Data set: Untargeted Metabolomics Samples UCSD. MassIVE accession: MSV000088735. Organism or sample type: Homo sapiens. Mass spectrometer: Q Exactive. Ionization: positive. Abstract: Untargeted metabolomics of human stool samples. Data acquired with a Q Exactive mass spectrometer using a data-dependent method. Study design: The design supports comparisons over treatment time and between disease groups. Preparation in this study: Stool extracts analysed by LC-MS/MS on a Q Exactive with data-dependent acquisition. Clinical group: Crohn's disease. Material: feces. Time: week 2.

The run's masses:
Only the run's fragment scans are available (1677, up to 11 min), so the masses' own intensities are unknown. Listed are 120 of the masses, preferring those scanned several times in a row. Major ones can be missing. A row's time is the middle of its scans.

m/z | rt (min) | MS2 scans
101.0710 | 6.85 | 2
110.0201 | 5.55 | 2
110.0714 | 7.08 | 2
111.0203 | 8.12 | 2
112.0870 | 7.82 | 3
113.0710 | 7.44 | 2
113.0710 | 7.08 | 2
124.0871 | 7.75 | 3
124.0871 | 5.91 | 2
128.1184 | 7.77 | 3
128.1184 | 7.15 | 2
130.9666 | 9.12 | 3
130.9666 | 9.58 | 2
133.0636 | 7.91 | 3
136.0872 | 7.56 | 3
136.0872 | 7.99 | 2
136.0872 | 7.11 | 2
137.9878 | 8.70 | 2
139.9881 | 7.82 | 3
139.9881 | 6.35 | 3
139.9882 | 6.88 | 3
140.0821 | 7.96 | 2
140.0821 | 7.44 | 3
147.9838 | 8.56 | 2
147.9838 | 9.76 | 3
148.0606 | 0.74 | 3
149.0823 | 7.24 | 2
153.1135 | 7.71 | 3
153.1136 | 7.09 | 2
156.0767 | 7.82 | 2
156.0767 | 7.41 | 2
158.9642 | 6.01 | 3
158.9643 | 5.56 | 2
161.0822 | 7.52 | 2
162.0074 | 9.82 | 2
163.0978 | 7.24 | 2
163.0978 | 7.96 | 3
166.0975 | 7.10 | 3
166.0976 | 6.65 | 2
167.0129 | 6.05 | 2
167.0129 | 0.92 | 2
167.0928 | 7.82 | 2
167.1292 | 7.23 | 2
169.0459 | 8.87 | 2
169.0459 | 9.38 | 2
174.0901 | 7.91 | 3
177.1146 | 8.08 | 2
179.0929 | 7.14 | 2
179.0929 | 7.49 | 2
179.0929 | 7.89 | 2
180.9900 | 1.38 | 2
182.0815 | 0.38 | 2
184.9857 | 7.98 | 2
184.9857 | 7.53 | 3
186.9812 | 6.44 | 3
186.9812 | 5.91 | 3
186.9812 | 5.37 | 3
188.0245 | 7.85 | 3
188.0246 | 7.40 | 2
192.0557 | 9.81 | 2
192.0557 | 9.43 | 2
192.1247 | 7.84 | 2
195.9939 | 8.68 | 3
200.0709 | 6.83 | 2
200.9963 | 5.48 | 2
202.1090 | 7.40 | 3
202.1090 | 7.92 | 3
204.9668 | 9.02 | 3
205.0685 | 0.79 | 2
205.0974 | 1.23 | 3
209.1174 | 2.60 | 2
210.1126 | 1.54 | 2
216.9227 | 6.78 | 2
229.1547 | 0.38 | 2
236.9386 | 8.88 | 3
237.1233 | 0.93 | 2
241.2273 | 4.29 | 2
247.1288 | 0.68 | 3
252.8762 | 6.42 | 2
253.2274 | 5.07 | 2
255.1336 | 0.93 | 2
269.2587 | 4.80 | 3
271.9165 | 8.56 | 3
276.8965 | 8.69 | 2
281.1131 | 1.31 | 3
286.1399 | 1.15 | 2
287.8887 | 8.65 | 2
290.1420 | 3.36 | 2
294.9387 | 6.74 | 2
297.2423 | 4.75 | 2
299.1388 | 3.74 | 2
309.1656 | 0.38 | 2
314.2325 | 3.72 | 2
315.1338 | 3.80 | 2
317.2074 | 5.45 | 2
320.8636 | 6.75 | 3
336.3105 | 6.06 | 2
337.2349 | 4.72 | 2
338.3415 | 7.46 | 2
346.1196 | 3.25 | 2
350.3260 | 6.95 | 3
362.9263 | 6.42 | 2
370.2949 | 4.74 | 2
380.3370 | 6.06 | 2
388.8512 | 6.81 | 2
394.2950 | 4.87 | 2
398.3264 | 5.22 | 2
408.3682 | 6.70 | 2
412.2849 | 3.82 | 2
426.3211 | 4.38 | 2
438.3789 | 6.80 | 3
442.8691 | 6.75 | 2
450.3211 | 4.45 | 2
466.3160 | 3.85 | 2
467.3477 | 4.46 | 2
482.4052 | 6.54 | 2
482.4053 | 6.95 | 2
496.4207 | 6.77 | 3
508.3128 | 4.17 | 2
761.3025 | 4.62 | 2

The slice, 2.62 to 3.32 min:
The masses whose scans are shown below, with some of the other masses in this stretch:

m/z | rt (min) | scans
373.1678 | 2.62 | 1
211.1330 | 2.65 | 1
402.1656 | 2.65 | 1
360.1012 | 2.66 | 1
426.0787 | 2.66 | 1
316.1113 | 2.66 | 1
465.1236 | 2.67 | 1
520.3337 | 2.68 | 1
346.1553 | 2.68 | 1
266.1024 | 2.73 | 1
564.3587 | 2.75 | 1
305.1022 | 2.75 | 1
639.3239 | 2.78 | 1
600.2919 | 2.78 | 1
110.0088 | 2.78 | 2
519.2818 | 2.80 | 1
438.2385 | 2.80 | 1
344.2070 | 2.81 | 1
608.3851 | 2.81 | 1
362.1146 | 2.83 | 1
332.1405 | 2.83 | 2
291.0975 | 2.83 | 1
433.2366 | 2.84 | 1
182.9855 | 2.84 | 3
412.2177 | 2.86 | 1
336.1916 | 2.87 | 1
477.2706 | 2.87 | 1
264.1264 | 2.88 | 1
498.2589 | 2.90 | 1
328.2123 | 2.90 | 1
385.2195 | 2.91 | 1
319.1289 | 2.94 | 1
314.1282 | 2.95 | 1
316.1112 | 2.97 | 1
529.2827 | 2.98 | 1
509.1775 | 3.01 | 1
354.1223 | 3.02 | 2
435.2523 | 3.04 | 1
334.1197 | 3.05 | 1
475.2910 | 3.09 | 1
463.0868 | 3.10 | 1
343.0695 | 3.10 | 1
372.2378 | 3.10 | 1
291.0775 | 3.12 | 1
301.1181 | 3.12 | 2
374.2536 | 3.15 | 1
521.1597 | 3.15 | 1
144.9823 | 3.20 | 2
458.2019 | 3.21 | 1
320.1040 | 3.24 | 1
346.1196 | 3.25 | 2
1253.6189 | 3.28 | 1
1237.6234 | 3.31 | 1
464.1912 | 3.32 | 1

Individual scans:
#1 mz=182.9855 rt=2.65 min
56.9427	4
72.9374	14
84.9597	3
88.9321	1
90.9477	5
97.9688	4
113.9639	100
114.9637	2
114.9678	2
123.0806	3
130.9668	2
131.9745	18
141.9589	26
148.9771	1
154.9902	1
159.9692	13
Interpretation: Likely inorganic or metal-containing ion. (p = 0.80)

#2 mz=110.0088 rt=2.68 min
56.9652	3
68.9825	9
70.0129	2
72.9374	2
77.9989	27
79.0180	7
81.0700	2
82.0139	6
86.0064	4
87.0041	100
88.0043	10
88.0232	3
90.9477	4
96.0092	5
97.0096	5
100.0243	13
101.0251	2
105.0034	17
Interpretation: Reads as magnesium adduct ion (MgC3H4NO2+). (p = 0.94)

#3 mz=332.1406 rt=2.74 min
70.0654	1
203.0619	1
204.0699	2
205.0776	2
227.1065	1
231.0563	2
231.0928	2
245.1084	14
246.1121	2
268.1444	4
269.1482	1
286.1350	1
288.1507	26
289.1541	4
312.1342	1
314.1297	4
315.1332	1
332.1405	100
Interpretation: The ion is C17H19FN3O3+. (p = 1.00). Class: Quinolines and derivatives.
Assigned peaks: 332.1405: precursor; 314.1297: C17H17FN3O2+ (loss of H2O); 288.1507: C16H19FN3O+ (loss of CO2); 268.1444: C16H18N3O+ (loss of CHFO2); 231.0563: C12H8FN2O2+; 205.0776: C11H10FN2O+; 203.0619: C11H8FN2O+

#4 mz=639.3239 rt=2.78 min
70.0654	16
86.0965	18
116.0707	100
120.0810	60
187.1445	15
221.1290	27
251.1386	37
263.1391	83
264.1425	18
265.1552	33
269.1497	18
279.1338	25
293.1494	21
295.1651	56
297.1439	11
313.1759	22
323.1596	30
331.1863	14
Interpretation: Ion C30H47N4O11+, likely [M+H]+ of C30H46N4O11; structure open. (p = 0.95). Class: Carboxylic acids and derivatives.
Assigned peaks: 331.1863: C15H27N2O6+; 323.1596: C16H23N2O5+; 313.1759: C15H25N2O5+; 297.1439: C14H21N2O5+; 295.1651: C15H23N2O4+; 293.1494: C15H21N2O4+; 279.1338: C14H19N2O4+; 269.1497: C13H21N2O4+; 265.1552: C14H21N2O3+; 263.1391: C14H19N2O3+; 251.1386: C13H19N2O3+; 221.1290: C12H17N2O2+; 187.1445: C9H19N2O2+; 120.0810: C8H10N+; 116.0707: C5H10NO2+; 86.0965: C5H12N+; 70.0654: C4H8N+
Ranked candidates for C30H46N4O11 [M+H]+: CC(C)CC(NC(=O)C(NCC(=O)C(O)C(O)C(O)CO)C(C)O)C(=O)NC(Cc1ccccc1)C(=O)N1CCCC1C(=O)O (in silico) 18%; something else 82%

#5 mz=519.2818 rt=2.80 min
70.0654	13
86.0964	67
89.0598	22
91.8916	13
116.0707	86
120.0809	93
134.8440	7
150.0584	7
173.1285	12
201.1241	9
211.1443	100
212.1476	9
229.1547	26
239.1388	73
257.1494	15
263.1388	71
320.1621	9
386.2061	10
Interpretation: Ion C26H39N4O7+, likely [M+H]+ of C26H38N4O7; structure open. (p = 0.93). Class: Carboxylic acids and derivatives.
Assigned peaks: 263.1388: C14H19N2O3+; 257.1494: C12H21N2O4+; 239.1388: C12H19N2O3+; 229.1547: C11H21N2O3+; 211.1443: C11H19N2O2+; 201.1241: C9H17N2O3+; 173.1285: C8H17N2O2+; 120.0809: C8H10N+; 116.0707: C5H10NO2+; 86.0964: C5H12N+; 70.0654: C4H8N+

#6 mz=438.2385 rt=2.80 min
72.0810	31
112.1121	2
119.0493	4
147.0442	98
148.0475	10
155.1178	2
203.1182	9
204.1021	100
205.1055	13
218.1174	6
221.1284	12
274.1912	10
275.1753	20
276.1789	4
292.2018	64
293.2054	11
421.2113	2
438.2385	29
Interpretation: Neutral formula C25H31N3O4 ([M+H]+); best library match Dicoumaroyl Spermidine, SMILES O=C(C=Cc1ccc(O)cc1)NCCCCNCCCNC(=O)C=Cc1ccc(O)cc1. Compound class: Benzenoids > Benzene and substituted derivatives.
Assigned peaks: 438.2385: precursor; 421.2113: C25H29N2O4+ (loss of NH3); 292.2018: C16H26N3O2+; 275.1753: C16H23N2O2+; 274.1912: C16H24N3O+; 221.1284: C12H17N2O2+ from *NCCCNC(=O)C=Cc1ccc(O)cc1; 204.1021: C12H14NO2+ from *CCCNC(=O)C=Cc1ccc(O)cc1; 203.1182: C12H15N2O+; 147.0442: C9H7O2+ coumaroyl acylium; 119.0493: C8H7O+ from *C=Cc1ccc(O)cc1; 72.0810: C4H10N+

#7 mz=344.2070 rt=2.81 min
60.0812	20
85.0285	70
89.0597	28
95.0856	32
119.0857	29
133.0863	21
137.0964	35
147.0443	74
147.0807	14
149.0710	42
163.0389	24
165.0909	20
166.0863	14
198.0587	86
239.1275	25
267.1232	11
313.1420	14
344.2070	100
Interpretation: Fragments are those of a acylcarnitine. Mass fits CAR 10:2;O2, C17H29NO6, as [M+H]+.
Assigned peaks: 344.2070: precursor; 267.1232: C14H19O5+; 239.1275: C13H19O4+; 166.0863: C9H12NO2+; 165.0909: C10H13O2+; 163.0389: C9H7O3+; 147.0807: C10H11O+; 147.0443: C9H7O2+; 137.0964: C9H13O+; 133.0863: C6H13O3+; 119.0857: C9H11+; 95.0856: C7H11+; 89.0597: C4H9O2+; 85.0285: C4H5O2+; 60.0812: C3H10N+

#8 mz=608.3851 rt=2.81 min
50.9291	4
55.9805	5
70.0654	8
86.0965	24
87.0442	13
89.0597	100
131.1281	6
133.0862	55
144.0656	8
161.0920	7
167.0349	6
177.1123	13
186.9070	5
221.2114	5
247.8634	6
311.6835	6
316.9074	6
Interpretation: The ion is C26H58NO14+. (p = 0.99). Class: Organooxygen compounds.
Assigned peaks: 177.1123: C8H17O4+; 167.0349: C8H7O4+; 133.0862: C6H13O3+; 89.0597: C4H9O2+; 87.0442: C4H7O2+

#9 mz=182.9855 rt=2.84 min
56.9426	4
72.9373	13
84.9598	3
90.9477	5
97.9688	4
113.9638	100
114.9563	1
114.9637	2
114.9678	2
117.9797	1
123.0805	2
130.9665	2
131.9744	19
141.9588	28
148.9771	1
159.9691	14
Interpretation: Likely inorganic or metal-containing ion. (p = 0.80)

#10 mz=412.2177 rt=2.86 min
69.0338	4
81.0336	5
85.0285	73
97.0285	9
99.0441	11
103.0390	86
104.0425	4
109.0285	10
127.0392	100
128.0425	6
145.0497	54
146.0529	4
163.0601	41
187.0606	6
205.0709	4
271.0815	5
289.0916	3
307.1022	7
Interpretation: Ion C17H34NO10+, likely [M+NH4]+ of C17H30O10; structure open. (p = 0.99). Class: Saccharolipids.
Assigned peaks: 187.0606: C8H11O5+; 163.0601: C6H11O5+; 145.0497: C6H9O4+; 127.0392: C6H7O3+; 109.0285: C6H5O2+; 103.0390: C4H7O3+; 99.0441: C5H7O2+; 97.0285: C5H5O2+; 85.0285: C4H5O2+; 81.0336: C5H5O+
Ranked candidates for C17H30O10 [M+NH4]+: CCCC(C)OC1OC(COC(=O)CC(C)(O)CC(=O)O)C(O)C(O)C1O 24%; CC(C)CCOC1OC(COC(=O)CC(C)(O)CC(=O)O)C(O)C(O)C1O (in silico) 3%; something else 73%

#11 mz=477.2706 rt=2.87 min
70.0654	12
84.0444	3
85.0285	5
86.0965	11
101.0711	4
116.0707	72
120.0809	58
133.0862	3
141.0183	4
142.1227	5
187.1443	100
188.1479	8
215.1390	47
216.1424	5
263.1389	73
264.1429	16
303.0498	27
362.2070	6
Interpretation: Ion C24H37N4O6+, likely [M+H]+ of C24H36N4O6; structure open. (p = 0.97). Class: Polypeptides.
Assigned peaks: 362.2070: C19H28N3O4+; 263.1389: C14H19N2O3+; 215.1390: C10H19N2O3+; 187.1443: C9H19N2O2+; 142.1227: C8H16NO+; 120.0809: C8H10N+; 116.0707: C5H10NO2+; 86.0965: C5H12N+; 85.0285: C4H5O2+; 70.0654: C4H8N+
Ranked candidates for C24H36N4O6 [M+H]+: CCC(C)C(NC(=O)C(N)C(C)O)C(=O)NC(Cc1ccccc1)C(=O)N1CCCC1C(=O)O (in silico) 19%; CC(C)CC(NC(=O)C(N)C(C)O)C(=O)NC(Cc1ccccc1)C(=O)N1CCCC1C(=O)O (in silico) 3%; something else 78%

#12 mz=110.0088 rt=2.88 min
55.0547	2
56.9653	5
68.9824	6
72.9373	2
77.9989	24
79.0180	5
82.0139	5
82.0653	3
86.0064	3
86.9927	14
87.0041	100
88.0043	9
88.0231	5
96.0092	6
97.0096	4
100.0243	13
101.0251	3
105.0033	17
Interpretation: Reads as magnesium adduct ion (MgC3H4NO2+). (p = 0.94)

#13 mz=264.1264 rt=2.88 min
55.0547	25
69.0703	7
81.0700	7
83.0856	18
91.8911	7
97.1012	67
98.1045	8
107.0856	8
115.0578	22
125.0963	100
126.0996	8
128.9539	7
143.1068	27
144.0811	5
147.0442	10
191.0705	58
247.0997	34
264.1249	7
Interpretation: The ion is C11H22NO4S+. (p = 1.00). Class: Carboxylic acids and derivatives.
Assigned peaks: 264.1249: precursor; 247.0997: C11H19O4S+ (loss of NH3); 144.0811: C10H10N+; 143.1068: C8H15O2+; 125.0963: C8H13O+; 115.0578: C6H11S+; 107.0856: C8H11+; 97.1012: C7H13+; 83.0856: C6H11+; 81.0700: C6H9+; 69.0703: C5H9+; 55.0547: C4H7+

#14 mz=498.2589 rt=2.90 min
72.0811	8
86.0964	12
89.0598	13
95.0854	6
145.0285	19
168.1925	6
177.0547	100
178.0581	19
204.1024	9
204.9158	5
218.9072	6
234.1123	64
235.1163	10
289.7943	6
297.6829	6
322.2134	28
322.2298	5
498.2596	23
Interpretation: Ion C27H36N3O6+, likely [M+H]+ of C27H35N3O6; structure open. (p = 0.96). Class: Cinnamic acids and derivatives.
Assigned peaks: 498.2596: precursor; 322.2134: C17H28N3O3+; 234.1123: C13H16NO3+; 204.1024: C12H14NO2+; 177.0547: C10H9O3+; 145.0285: C9H5O2+; 95.0854: C7H11+; 86.0964: C5H12N+; 72.0811: C4H10N+
Ranked candidates for C27H35N3O6 [M+H]+: COc1cc(C=CC(=O)NCCCN(CCCCN)C(=O)C=Cc2ccc(O)c(OC)c2)ccc1O 29%; Di-feruloyl-spermidine, COc1cc(C=CC(=O)NCCCCNCCCNC(=O)C=Cc2ccc(O)c(OC)c2)ccc1O 17%; COc1cc(C=CC(=O)NCCCCN(CCCN)C(=O)C=Cc2ccc(O)c(OC)c2)ccc1O 5%; something else 49%

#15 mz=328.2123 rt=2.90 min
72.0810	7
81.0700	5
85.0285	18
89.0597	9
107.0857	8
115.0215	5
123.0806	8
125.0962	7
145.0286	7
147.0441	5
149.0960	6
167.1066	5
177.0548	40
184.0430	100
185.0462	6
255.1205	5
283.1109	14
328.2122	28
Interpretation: The ion is C17H30NO5+. This scan alone may not settle the call. Much of the strong signal is not assigned to this ion.

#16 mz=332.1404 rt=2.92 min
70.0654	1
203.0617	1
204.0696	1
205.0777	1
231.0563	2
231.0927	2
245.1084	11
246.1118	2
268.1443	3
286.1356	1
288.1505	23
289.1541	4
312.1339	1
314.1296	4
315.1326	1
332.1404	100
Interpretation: Ion C17H19FN3O3+, likely [M+H]+ of C17H18FN3O3; structure open. (p = 0.99). Class: Quinolines and derivatives.
Assigned peaks: 332.1404: precursor; 314.1296: C17H17FN3O2+ (loss of H2O); 288.1505: C16H19FN3O+ (loss of CO2); 268.1443: C16H18N3O+ (loss of CHFO2); 231.0563: C12H8FN2O2+; 205.0777: C11H10FN2O+; 203.0617: C11H8FN2O+

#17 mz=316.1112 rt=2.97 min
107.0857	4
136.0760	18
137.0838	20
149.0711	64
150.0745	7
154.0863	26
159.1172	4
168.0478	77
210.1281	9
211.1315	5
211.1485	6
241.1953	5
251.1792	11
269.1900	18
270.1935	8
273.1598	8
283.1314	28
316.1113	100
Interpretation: Level 3: C16H17N3O2S | [M+H]+ | Omeprazole 4-desmethylthioether or isomer | COc1ccc2[nH]c(SCc3ncc(C)c(O)c3C)nc2c1. Compound class: Organoheterocyclic compounds > Benzimidazoles.
Assigned peaks: 316.1113: precursor; 283.1314: C16H17N3O2+•; 168.0478: C8H10NOS+; 149.0711: C8H9N2O+; 137.0838: C8H11NO+•; 136.0760: C8H10NO+

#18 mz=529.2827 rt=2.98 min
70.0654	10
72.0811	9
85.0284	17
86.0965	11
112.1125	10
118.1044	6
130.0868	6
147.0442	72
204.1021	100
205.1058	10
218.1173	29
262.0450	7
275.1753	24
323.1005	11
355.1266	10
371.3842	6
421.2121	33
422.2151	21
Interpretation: Fragments with one fitting formula: 130.0868 C6H12NO2+, 112.1125 C7H14N+, 86.0965 C5H12N+, 85.0284 C4H5O2+, 72.0811 C4H10N+, 70.0654 C4H8N+.

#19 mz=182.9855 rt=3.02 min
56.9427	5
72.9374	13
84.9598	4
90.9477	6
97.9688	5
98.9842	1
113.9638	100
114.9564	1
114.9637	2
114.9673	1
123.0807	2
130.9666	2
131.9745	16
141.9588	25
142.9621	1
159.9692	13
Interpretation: Likely inorganic or metal-containing ion. (p = 0.80)

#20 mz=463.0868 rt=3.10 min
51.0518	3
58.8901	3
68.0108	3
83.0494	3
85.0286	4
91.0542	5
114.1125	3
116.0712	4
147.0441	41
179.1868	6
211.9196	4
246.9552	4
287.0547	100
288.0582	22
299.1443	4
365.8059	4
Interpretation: Ion C21H19O12+, likely [M+H]+ of C21H18O12; structure open. (p = 0.87). Class: Flavonoids.
Assigned peaks: 287.0547: C15H11O6+; 147.0441: C9H7O2+; 91.0542: C7H7+; 85.0286: C4H5O2+

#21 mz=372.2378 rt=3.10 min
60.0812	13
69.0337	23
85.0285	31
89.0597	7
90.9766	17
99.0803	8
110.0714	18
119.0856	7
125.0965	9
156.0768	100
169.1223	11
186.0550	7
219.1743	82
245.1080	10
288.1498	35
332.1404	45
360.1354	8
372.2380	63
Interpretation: The ion is C19H34NO6+. This scan alone may not settle the call.

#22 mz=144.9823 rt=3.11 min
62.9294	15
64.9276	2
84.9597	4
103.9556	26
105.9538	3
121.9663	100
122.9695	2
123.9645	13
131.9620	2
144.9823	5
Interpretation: Likely inorganic or metal-containing ion. (p = 0.80)

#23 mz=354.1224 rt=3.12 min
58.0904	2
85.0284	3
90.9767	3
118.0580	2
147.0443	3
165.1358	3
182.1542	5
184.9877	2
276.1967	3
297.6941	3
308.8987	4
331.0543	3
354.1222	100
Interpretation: The ion is C17H18FN3NaO3+. Another ion of the same compound would help confirm this.

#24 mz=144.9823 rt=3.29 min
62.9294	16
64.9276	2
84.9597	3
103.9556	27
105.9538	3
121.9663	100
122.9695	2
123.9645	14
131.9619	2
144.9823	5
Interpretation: Likely inorganic or metal-containing ion. (p = 0.80)

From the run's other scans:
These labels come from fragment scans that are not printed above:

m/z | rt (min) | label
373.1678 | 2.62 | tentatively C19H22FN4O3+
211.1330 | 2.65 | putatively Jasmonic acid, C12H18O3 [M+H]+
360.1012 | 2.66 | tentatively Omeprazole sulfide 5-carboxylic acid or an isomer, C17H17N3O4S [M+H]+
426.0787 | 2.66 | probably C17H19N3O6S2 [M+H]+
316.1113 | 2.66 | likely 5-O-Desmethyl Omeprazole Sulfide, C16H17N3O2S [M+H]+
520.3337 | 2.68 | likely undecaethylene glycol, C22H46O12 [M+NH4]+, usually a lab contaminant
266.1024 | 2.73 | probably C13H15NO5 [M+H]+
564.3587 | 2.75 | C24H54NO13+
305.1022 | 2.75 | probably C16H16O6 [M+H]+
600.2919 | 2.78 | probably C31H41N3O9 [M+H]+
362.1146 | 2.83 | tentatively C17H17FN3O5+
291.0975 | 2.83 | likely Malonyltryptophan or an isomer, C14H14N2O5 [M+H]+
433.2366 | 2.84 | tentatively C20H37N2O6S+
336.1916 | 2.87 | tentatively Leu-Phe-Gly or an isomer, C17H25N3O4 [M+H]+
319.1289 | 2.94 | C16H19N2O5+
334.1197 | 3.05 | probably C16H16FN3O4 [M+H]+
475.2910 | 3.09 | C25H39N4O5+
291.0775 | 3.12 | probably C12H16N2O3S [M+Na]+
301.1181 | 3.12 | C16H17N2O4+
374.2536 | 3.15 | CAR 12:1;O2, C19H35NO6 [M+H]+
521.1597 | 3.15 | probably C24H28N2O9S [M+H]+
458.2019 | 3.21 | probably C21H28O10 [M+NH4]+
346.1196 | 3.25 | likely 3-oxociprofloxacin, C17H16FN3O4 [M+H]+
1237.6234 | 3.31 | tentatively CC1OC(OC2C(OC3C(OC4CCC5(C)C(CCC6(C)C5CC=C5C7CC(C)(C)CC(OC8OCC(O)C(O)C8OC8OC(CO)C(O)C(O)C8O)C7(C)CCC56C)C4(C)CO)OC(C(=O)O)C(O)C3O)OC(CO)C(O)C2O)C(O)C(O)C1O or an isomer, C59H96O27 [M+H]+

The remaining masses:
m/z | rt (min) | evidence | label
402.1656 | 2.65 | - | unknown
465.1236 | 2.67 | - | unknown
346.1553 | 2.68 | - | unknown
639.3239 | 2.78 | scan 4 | probably C30H46N4O11 [M+H]+
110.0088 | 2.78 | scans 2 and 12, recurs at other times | probably a magnesium adduct ion (perhaps background, or a peak's tail)
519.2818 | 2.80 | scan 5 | probably C26H38N4O7 [M+H]+
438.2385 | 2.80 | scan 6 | putatively Dicoumaroyl Spermidine, C25H31N3O4 [M+H]+
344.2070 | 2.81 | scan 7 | CAR 10:2;O2, C17H29NO6 [M+H]+
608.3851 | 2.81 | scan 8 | C26H58NO14+
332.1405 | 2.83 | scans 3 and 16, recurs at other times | probably C17H18FN3O3 [M+H]+ (perhaps background, or a peak's tail)
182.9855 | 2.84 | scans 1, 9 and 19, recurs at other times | probably an inorganic or metal-containing ion (perhaps background, or a peak's tail)
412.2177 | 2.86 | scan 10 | probably C17H30O10 [M+NH4]+
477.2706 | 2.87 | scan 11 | probably C24H36N4O6 [M+H]+
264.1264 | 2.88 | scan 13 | C11H22NO4S+
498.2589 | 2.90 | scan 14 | probably C27H35N3O6 [M+H]+
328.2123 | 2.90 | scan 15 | probably C17H30NO5+ (the spectrum may be mixed)
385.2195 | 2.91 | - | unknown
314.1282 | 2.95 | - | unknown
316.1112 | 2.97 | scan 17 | tentatively Omeprazole 4-desmethylthioether or an isomer, C16H17N3O2S [M+H]+
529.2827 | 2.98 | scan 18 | unknown
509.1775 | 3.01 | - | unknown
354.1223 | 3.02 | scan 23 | probably C17H18FN3NaO3+
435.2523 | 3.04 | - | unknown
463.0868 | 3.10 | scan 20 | probably C21H18O12 [M+H]+
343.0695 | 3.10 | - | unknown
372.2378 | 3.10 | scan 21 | probably C19H34NO6+
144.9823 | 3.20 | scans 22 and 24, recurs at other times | probably an inorganic or metal-containing ion (perhaps background, or a peak's tail)
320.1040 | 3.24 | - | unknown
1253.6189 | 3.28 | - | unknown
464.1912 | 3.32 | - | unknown